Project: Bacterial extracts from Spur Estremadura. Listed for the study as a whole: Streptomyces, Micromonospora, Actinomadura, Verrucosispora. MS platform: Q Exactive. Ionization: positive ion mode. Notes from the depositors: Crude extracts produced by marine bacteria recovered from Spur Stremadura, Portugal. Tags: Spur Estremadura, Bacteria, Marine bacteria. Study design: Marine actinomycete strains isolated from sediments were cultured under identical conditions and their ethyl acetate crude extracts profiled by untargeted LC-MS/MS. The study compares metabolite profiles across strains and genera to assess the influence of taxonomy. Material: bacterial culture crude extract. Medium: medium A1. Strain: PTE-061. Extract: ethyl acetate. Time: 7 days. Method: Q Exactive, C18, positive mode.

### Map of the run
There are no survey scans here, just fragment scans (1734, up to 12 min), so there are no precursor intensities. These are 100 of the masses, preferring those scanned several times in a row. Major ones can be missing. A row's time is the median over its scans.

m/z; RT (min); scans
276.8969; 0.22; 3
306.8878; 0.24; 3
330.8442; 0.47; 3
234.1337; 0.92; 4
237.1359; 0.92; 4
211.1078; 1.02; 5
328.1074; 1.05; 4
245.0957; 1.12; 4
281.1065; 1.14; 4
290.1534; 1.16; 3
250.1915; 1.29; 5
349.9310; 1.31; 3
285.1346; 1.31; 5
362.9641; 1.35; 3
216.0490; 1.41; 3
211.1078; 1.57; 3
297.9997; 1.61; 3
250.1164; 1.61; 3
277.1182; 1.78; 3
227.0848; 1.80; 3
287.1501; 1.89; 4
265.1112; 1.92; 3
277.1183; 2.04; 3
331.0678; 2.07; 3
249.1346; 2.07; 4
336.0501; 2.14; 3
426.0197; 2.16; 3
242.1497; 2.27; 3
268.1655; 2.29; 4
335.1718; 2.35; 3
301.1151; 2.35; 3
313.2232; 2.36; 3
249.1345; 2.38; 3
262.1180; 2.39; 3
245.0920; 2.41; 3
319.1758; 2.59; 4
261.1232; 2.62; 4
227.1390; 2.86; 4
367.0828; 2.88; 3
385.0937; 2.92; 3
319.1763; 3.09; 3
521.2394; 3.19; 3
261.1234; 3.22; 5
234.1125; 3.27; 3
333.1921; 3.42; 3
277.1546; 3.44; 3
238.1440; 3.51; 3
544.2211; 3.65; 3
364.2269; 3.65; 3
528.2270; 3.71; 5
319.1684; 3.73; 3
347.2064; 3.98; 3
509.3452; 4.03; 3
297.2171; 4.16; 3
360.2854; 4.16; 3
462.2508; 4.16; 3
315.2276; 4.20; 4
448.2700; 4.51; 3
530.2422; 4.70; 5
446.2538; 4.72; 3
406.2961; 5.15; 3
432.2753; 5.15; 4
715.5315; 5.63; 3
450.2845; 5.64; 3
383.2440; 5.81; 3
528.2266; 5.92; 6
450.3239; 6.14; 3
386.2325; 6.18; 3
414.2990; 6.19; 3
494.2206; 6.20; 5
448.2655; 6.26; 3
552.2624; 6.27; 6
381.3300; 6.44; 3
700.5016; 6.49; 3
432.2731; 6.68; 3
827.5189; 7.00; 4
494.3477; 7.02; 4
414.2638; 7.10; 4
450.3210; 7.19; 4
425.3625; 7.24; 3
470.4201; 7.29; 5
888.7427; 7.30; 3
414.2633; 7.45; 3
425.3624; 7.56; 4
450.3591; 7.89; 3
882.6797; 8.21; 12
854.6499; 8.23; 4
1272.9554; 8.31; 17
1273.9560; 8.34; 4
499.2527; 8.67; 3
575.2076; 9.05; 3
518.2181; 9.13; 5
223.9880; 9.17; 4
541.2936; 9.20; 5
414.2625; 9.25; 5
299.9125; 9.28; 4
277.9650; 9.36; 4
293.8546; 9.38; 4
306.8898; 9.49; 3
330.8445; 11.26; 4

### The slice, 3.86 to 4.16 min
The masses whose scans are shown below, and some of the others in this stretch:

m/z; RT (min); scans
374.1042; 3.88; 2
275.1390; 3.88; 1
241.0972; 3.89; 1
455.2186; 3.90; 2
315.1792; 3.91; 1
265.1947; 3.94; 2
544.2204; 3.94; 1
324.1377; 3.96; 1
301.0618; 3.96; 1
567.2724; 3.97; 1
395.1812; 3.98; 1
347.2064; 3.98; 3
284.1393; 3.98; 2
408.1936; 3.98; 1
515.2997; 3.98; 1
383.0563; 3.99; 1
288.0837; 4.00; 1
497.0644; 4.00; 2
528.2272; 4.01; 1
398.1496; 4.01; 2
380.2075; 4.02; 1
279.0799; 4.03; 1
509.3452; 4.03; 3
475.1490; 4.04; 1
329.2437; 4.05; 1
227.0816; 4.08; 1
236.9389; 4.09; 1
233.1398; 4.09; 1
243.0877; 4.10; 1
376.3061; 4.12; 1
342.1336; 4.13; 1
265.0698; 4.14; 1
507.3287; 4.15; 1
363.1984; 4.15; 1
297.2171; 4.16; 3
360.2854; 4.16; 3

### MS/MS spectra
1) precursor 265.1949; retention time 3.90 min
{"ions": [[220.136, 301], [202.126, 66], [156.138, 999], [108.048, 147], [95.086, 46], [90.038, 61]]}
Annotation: Losses from the precursor: C2H7N to 220.136. Ranked ion formulas (unconfirmed): C12H29N2O2S+ 0.49. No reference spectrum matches.

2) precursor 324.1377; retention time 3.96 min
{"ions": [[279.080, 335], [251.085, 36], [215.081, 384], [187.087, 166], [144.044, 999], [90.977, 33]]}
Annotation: Losses from the precursor: C2H7N to 279.080. Ranked ion formulas (unconfirmed): C15H22N3O3S+ 0.65. Top candidate: [M+H]+ of C15H21N3O3S. Under C15H22N3O3S+: fragments: 279.080 C13H15N2O3S+, 215.081 C12H11N2O2+, 187.087 C11H11N2O+, 144.044 C9H6NO+. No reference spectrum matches.

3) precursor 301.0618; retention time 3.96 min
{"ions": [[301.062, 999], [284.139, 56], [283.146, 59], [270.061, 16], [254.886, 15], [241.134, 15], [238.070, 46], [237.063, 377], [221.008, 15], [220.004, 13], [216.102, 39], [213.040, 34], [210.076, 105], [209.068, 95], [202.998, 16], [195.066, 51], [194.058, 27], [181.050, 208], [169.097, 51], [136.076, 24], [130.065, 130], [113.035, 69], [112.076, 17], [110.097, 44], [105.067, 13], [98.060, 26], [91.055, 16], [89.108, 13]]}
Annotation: C13H14N2NaO3S+; most likely C13H14N2O3S as [M+Na]+. No structure assigned. This ion alone may not settle the call. (p = 0.74).
Peaks: 91.055: C7H7+; 98.060: C5H8NO+; 110.097: C7H12N+; 112.076: C6H10NO+; 113.035: C4H5N2O2+; 130.065: C9H8N+; 136.076: C8H10NO+; 181.050: C10H8NNaO+•; 194.058: C11H9NNaO+; 195.066: C11H10NNaO+•; 209.068: C11H10N2NaO+; 210.076: C11H11N2NaO+•; 216.102: C13H14NO2+; 237.063: C12H10N2NaO2+; 238.070: C12H11N2NaO2+•; 301.062: C13H14N2NaO3S+ (precursor)

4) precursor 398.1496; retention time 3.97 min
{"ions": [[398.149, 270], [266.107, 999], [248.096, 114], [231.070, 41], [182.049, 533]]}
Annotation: [M+H]+ of C16H23N5O5S, probably 2-Methylthioribosyl-trans-zeatin, CSc1nc(NCC=C(C)CO)c2ncn(C3OC(CO)C(O)C3O)c2n1. (p = 0.71).
Chance of each structure for C16H23N5O5S [M+H]+: 2-Methylthioribosyl-trans-zeatin, CSc1nc(NCC=C(C)CO)c2ncn(C3OC(CO)C(O)C3O)c2n1: 0.71; not listed: 0.29
Peaks: 182.049: C6H8N5S+; 231.070: C11H11N4S+; 266.107: C11H16N5OS+ (*n1cnc2c(NCC=C(C)CO)nc(SC)nc21); 398.149: C16H24N5O5S+ (precursor)

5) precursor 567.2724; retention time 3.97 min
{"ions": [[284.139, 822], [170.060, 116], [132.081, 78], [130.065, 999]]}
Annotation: Composition C32H35N6O4+; not identified further. (p = 1.00). Likely class: Carboxylic acids and derivatives.
Peaks: 130.065: C9H8N+; 132.081: C9H10N+; 170.060: C11H8NO+; 284.139: C16H18N3O2+

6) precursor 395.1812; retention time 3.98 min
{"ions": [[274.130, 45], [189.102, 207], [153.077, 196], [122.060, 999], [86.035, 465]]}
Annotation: Small ions: 153.077 C6H9N4O+, 122.060 C7H8NO+. Formula: undetermined. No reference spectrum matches.

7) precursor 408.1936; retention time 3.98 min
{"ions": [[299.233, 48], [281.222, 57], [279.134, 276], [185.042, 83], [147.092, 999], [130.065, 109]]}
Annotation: Small ions: 147.092 C9H11N2+, 130.065 C9H8N+. Formula: undetermined. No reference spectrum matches.

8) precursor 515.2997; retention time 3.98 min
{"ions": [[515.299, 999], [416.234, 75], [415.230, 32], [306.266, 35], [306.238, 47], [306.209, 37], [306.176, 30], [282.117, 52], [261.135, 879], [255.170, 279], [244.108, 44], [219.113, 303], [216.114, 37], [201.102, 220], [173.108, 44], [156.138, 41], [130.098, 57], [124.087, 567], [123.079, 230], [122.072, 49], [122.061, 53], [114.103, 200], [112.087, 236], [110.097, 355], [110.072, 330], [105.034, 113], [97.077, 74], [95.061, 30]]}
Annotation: Small ions: 124.087 C6H10N3+, 122.061 C7H8NO+, 114.103 C5H12N3+, 112.087 C5H10N3+, 110.097 C7H12N+, 110.072 C5H8N3+, 97.077 C5H9N2+. Often a marker: 110.072 (histidine immonium); isomers are possible. Formula: undetermined. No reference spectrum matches.

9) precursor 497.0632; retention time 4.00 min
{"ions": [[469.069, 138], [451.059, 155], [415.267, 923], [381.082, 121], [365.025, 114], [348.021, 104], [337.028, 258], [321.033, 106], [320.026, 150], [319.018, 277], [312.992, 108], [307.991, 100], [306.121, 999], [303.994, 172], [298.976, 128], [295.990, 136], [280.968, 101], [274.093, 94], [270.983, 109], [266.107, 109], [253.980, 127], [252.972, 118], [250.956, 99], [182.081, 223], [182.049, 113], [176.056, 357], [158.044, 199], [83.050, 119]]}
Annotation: Reads as metal adduct ion. (p = 0.50)

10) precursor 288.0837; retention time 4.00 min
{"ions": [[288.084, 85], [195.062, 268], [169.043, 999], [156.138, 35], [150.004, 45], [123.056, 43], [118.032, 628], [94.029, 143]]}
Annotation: Ranked ion formulas (unconfirmed): C11H18N3O2S2+ 0.76. Top candidate: [M+H]+ of C11H17N3O2S2. Under C11H18N3O2S2+: fragment formulas: 195.062 C6H15N2OS2+, 169.043 C7H9N2OS+, 150.004 C4H8NOS2+, 123.056 C6H7N2O+, 118.032 C4H8NOS+, 94.029 C5H4NO+. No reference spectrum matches.

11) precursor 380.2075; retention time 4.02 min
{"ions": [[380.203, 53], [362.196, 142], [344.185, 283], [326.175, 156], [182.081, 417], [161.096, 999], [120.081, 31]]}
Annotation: Tentative composition C20H30NO6+. (p = 0.86).
Peaks: 161.096: C11H13O+; 182.081: C9H12NO3+; 326.175: C20H24NO3+; 344.185: C20H26NO4+; 362.196: C20H28NO5+; 380.203: C20H30NO6+ (precursor)

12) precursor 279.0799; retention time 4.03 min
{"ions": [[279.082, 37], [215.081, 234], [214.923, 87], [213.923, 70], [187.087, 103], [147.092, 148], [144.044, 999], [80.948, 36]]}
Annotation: Comes out with scan 3, and together they fit one molecule, C13H14N2O3S, as [M+Na]+ there and [M+H]+ here. The ion is then C13H15N2O3S+.
Peaks: 144.044: C9H6NO+; 147.092: C9H11N2+; 187.087: C11H11N2O+; 215.081: C12H11N2O2+; 279.082: C13H15N2O3S+ (precursor)

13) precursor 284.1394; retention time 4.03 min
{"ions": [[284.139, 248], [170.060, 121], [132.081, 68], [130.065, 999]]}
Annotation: [M+H]+ of cyclo(L-Trp-L-Pro) (C16H17N3O2); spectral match. O=C1NC(Cc2c[nH]c3ccccc23)C(=O)N2CCCC12 A positional isomer or stereoisomer could give the same spectrum. Belongs to Organic acids and derivatives / Carboxylic acids and derivatives.
Peaks: 130.065: C9H8N+ indolylmethyl (quinolinium); 132.081: C9H10N+ (*Cc1c[nH]c2ccccc12); 170.060: C11H8NO+; 284.139: C16H18N3O2+ (precursor)

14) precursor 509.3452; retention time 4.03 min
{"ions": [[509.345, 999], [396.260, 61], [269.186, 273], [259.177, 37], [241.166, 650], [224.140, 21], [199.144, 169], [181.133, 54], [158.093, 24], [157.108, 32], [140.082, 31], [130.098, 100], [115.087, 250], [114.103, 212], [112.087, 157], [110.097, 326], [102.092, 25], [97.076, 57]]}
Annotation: [M+H]+ of C25H44N6O5; a weak lead is CC=C1CN(C(=O)C(CCCN=C(N)N)NC(=O)CC(C)C)C(C(=O)NC(CC(C)C)C(=O)O)C1C or something close to it. (p = 0.50). Likely class: Carboxylic acids and derivatives.
Chance of each structure for C25H44N6O5 [M+H]+: CC=C1CN(C(=O)C(CCCN=C(N)N)NC(=O)CC(C)C)C(C(=O)NC(CC(C)C)C(=O)O)C1C: 0.21; not listed: 0.79
Peaks: 97.076: C5H9N2+; 110.097: C7H12N+; 112.087: C5H10N3+; 114.103: C5H12N3+; 115.087: C5H11N2O+; 130.098: C5H12N3O+; 140.082: C6H10N3O+; 157.108: C6H13N4O+; 181.133: C10H17N2O+; 199.144: C10H19N2O2+; 241.166: C11H21N4O2+; 259.177: C11H23N4O3+; 269.186: C14H25N2O3+; 396.260: C19H34N5O4+; 509.345: C25H45N6O5+ (precursor)

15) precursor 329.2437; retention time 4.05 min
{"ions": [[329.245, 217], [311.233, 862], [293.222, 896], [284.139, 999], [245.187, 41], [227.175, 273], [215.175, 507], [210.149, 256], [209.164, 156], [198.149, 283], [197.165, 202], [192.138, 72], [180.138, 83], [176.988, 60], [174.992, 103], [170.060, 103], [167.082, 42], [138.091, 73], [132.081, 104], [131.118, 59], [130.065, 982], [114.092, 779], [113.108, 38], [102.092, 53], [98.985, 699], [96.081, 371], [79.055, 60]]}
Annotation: C17H33N2O4+; most likely C17H32N2O4 as [M+H]+. No structure assigned. (p = 0.76).
Peaks: 79.055: C6H7+; 96.081: C6H10N+; 102.092: C5H12NO+; 114.092: C6H12NO+; 130.065: C9H8N+; 131.118: C6H15N2O+; 132.081: C9H10N+; 138.091: C8H12NO+; 167.082: C8H11N2O2+; 180.138: C11H18NO+; 197.165: C11H21N2O+; 198.149: C11H20NO2+; 209.164: C12H21N2O+; 210.149: C12H20NO2+; 215.175: C11H23N2O2+; 227.175: C12H23N2O2+; 245.187: C12H25N2O3+; 293.222: C17H29N2O2+; 311.233: C17H31N2O3+; 329.245: C17H33N2O4+ (precursor)

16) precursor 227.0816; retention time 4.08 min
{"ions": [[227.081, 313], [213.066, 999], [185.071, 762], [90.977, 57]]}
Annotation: Tentatively methyl 9H-pyrido[3,4-b]indole-3-carboxylate, COC(=O)c1cc2c(cn1)[nH]c1ccccc12 (C13H10N2O2, [M+H]+). (p = 0.63).
Chance of each structure for C13H10N2O2 [M+H]+: methyl 9H-pyrido[3,4-b]indole-3-carboxylate, COC(=O)c1cc2c(cn1)[nH]c1ccccc12: 0.63; COC(=O)c1nccc2c1[nH]c1ccccc12: 0.12; not listed: 0.25
Peaks: 185.071: C11H9N2O+; 213.066: C12H9N2O2+; 227.081: C13H11N2O2+ (precursor)

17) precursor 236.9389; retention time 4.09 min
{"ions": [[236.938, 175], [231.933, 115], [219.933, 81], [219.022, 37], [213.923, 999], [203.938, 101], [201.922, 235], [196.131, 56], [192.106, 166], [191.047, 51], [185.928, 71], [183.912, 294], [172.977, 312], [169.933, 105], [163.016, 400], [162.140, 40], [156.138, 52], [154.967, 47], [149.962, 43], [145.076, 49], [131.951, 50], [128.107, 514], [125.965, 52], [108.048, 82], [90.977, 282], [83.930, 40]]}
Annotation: Reads as inorganic or metal-containing ion. (p = 0.80)

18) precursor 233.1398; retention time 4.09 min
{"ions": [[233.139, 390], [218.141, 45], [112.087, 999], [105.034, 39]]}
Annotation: Small ions: 112.087 C5H10N3+. Ranked ion formulas (unconfirmed): C12H17N4O+ 0.87. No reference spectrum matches.

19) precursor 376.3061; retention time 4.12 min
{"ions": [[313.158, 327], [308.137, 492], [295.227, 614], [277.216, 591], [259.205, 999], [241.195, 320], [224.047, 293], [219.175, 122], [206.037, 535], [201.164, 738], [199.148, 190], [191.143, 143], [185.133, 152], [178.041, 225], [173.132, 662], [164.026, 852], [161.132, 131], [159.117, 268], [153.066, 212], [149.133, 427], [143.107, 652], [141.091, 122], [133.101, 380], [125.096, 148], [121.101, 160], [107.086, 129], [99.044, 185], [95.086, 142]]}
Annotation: Small ions: 173.132 C13H17+, 161.132 C12H17+, 159.117 C12H15+, 153.066 C7H9N2O2+, 149.133 C11H17+, 143.107 C8H15O2+, 141.091 C8H13O2+, 133.101 C10H13+, 125.096 C8H13O+, 121.101 C9H13+, 107.086 C8H11+, 99.044 C5H7O2+, 95.086 C7H11+. Formula: undetermined. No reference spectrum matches.

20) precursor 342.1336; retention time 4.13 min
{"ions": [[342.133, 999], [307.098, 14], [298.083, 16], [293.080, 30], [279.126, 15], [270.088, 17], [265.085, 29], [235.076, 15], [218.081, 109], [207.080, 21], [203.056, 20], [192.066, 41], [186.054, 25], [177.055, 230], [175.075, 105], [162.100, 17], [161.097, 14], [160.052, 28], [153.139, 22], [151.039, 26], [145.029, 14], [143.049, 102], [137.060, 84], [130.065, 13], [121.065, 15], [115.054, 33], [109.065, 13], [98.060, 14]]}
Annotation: Reads as calcium adduct ion (CaC13H24N3O5+). (p = 0.63)

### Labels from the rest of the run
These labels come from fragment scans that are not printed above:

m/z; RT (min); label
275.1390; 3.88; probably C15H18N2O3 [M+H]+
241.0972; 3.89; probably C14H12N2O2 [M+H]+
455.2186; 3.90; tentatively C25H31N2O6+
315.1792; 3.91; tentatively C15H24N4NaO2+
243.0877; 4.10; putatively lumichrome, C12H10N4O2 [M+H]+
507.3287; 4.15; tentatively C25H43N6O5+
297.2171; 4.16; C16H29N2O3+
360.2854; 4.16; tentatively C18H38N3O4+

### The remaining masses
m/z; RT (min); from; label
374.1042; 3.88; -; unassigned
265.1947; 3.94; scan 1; unassigned
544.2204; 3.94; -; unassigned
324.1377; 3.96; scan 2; unassigned
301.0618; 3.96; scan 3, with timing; probably [M+Na]+ of the molecule that gives 279.0799 (C13H14N2O3S)
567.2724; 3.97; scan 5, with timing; probably [2M+H]+ of the molecule that gives 284.1393 (putatively cyclo(L-Trp-L-Pro))
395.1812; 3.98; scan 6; unassigned
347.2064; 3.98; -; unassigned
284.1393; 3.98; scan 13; putatively cyclo(L-Trp-L-Pro), C16H17N3O2 [M+H]+
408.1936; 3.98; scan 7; unassigned
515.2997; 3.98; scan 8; unassigned
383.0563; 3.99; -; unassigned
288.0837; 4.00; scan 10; unassigned
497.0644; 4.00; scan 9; probably a metal adduct ion
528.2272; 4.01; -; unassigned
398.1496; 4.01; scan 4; likely 2-Methylthioribosyl-trans-zeatin, C16H23N5O5S [M+H]+
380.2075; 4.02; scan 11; tentatively C20H30NO6+
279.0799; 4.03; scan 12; probably C13H14N2O3S [M+H]+
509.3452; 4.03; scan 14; tentatively CC=C1CN(C(=O)C(CCCN=C(N)N)NC(=O)CC(C)C)C(C(=O)NC(CC(C)C)C(=O)O)C1C or an isomer, C25H44N6O5 [M+H]+
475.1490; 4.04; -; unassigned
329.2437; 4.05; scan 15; probably C17H32N2O4 [M+H]+
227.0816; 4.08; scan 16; tentatively methyl 9H-pyrido[3,4-b]indole-3-carboxylate, C13H10N2O2 [M+H]+
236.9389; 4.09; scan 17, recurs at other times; probably an inorganic or metal-containing ion (perhaps background, or a peak's tail)
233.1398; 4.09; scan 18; unassigned
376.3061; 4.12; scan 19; unassigned
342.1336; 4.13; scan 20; probably a calcium adduct ion
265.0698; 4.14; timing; probably [M+Na]+ of the molecule that gives 243.0877 (putatively lumichrome)
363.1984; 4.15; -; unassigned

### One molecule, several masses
- At 3.98 min, 2 masses probably come from one molecule, putatively cyclo(L-Trp-L-Pro) (C16H17N3O2): 284.1393 [M+H]+ and 567.2724 [2M+H]+.
- At 4.03 min, 2 masses probably come from one molecule, C13H14N2O3S: 279.0799 [M+H]+ and 301.0618 [M+Na]+.
- At 4.10 min, 2 masses probably come from one molecule, putatively lumichrome (C12H10N4O2): 243.0877 [M+H]+ and 265.0698 [M+Na]+.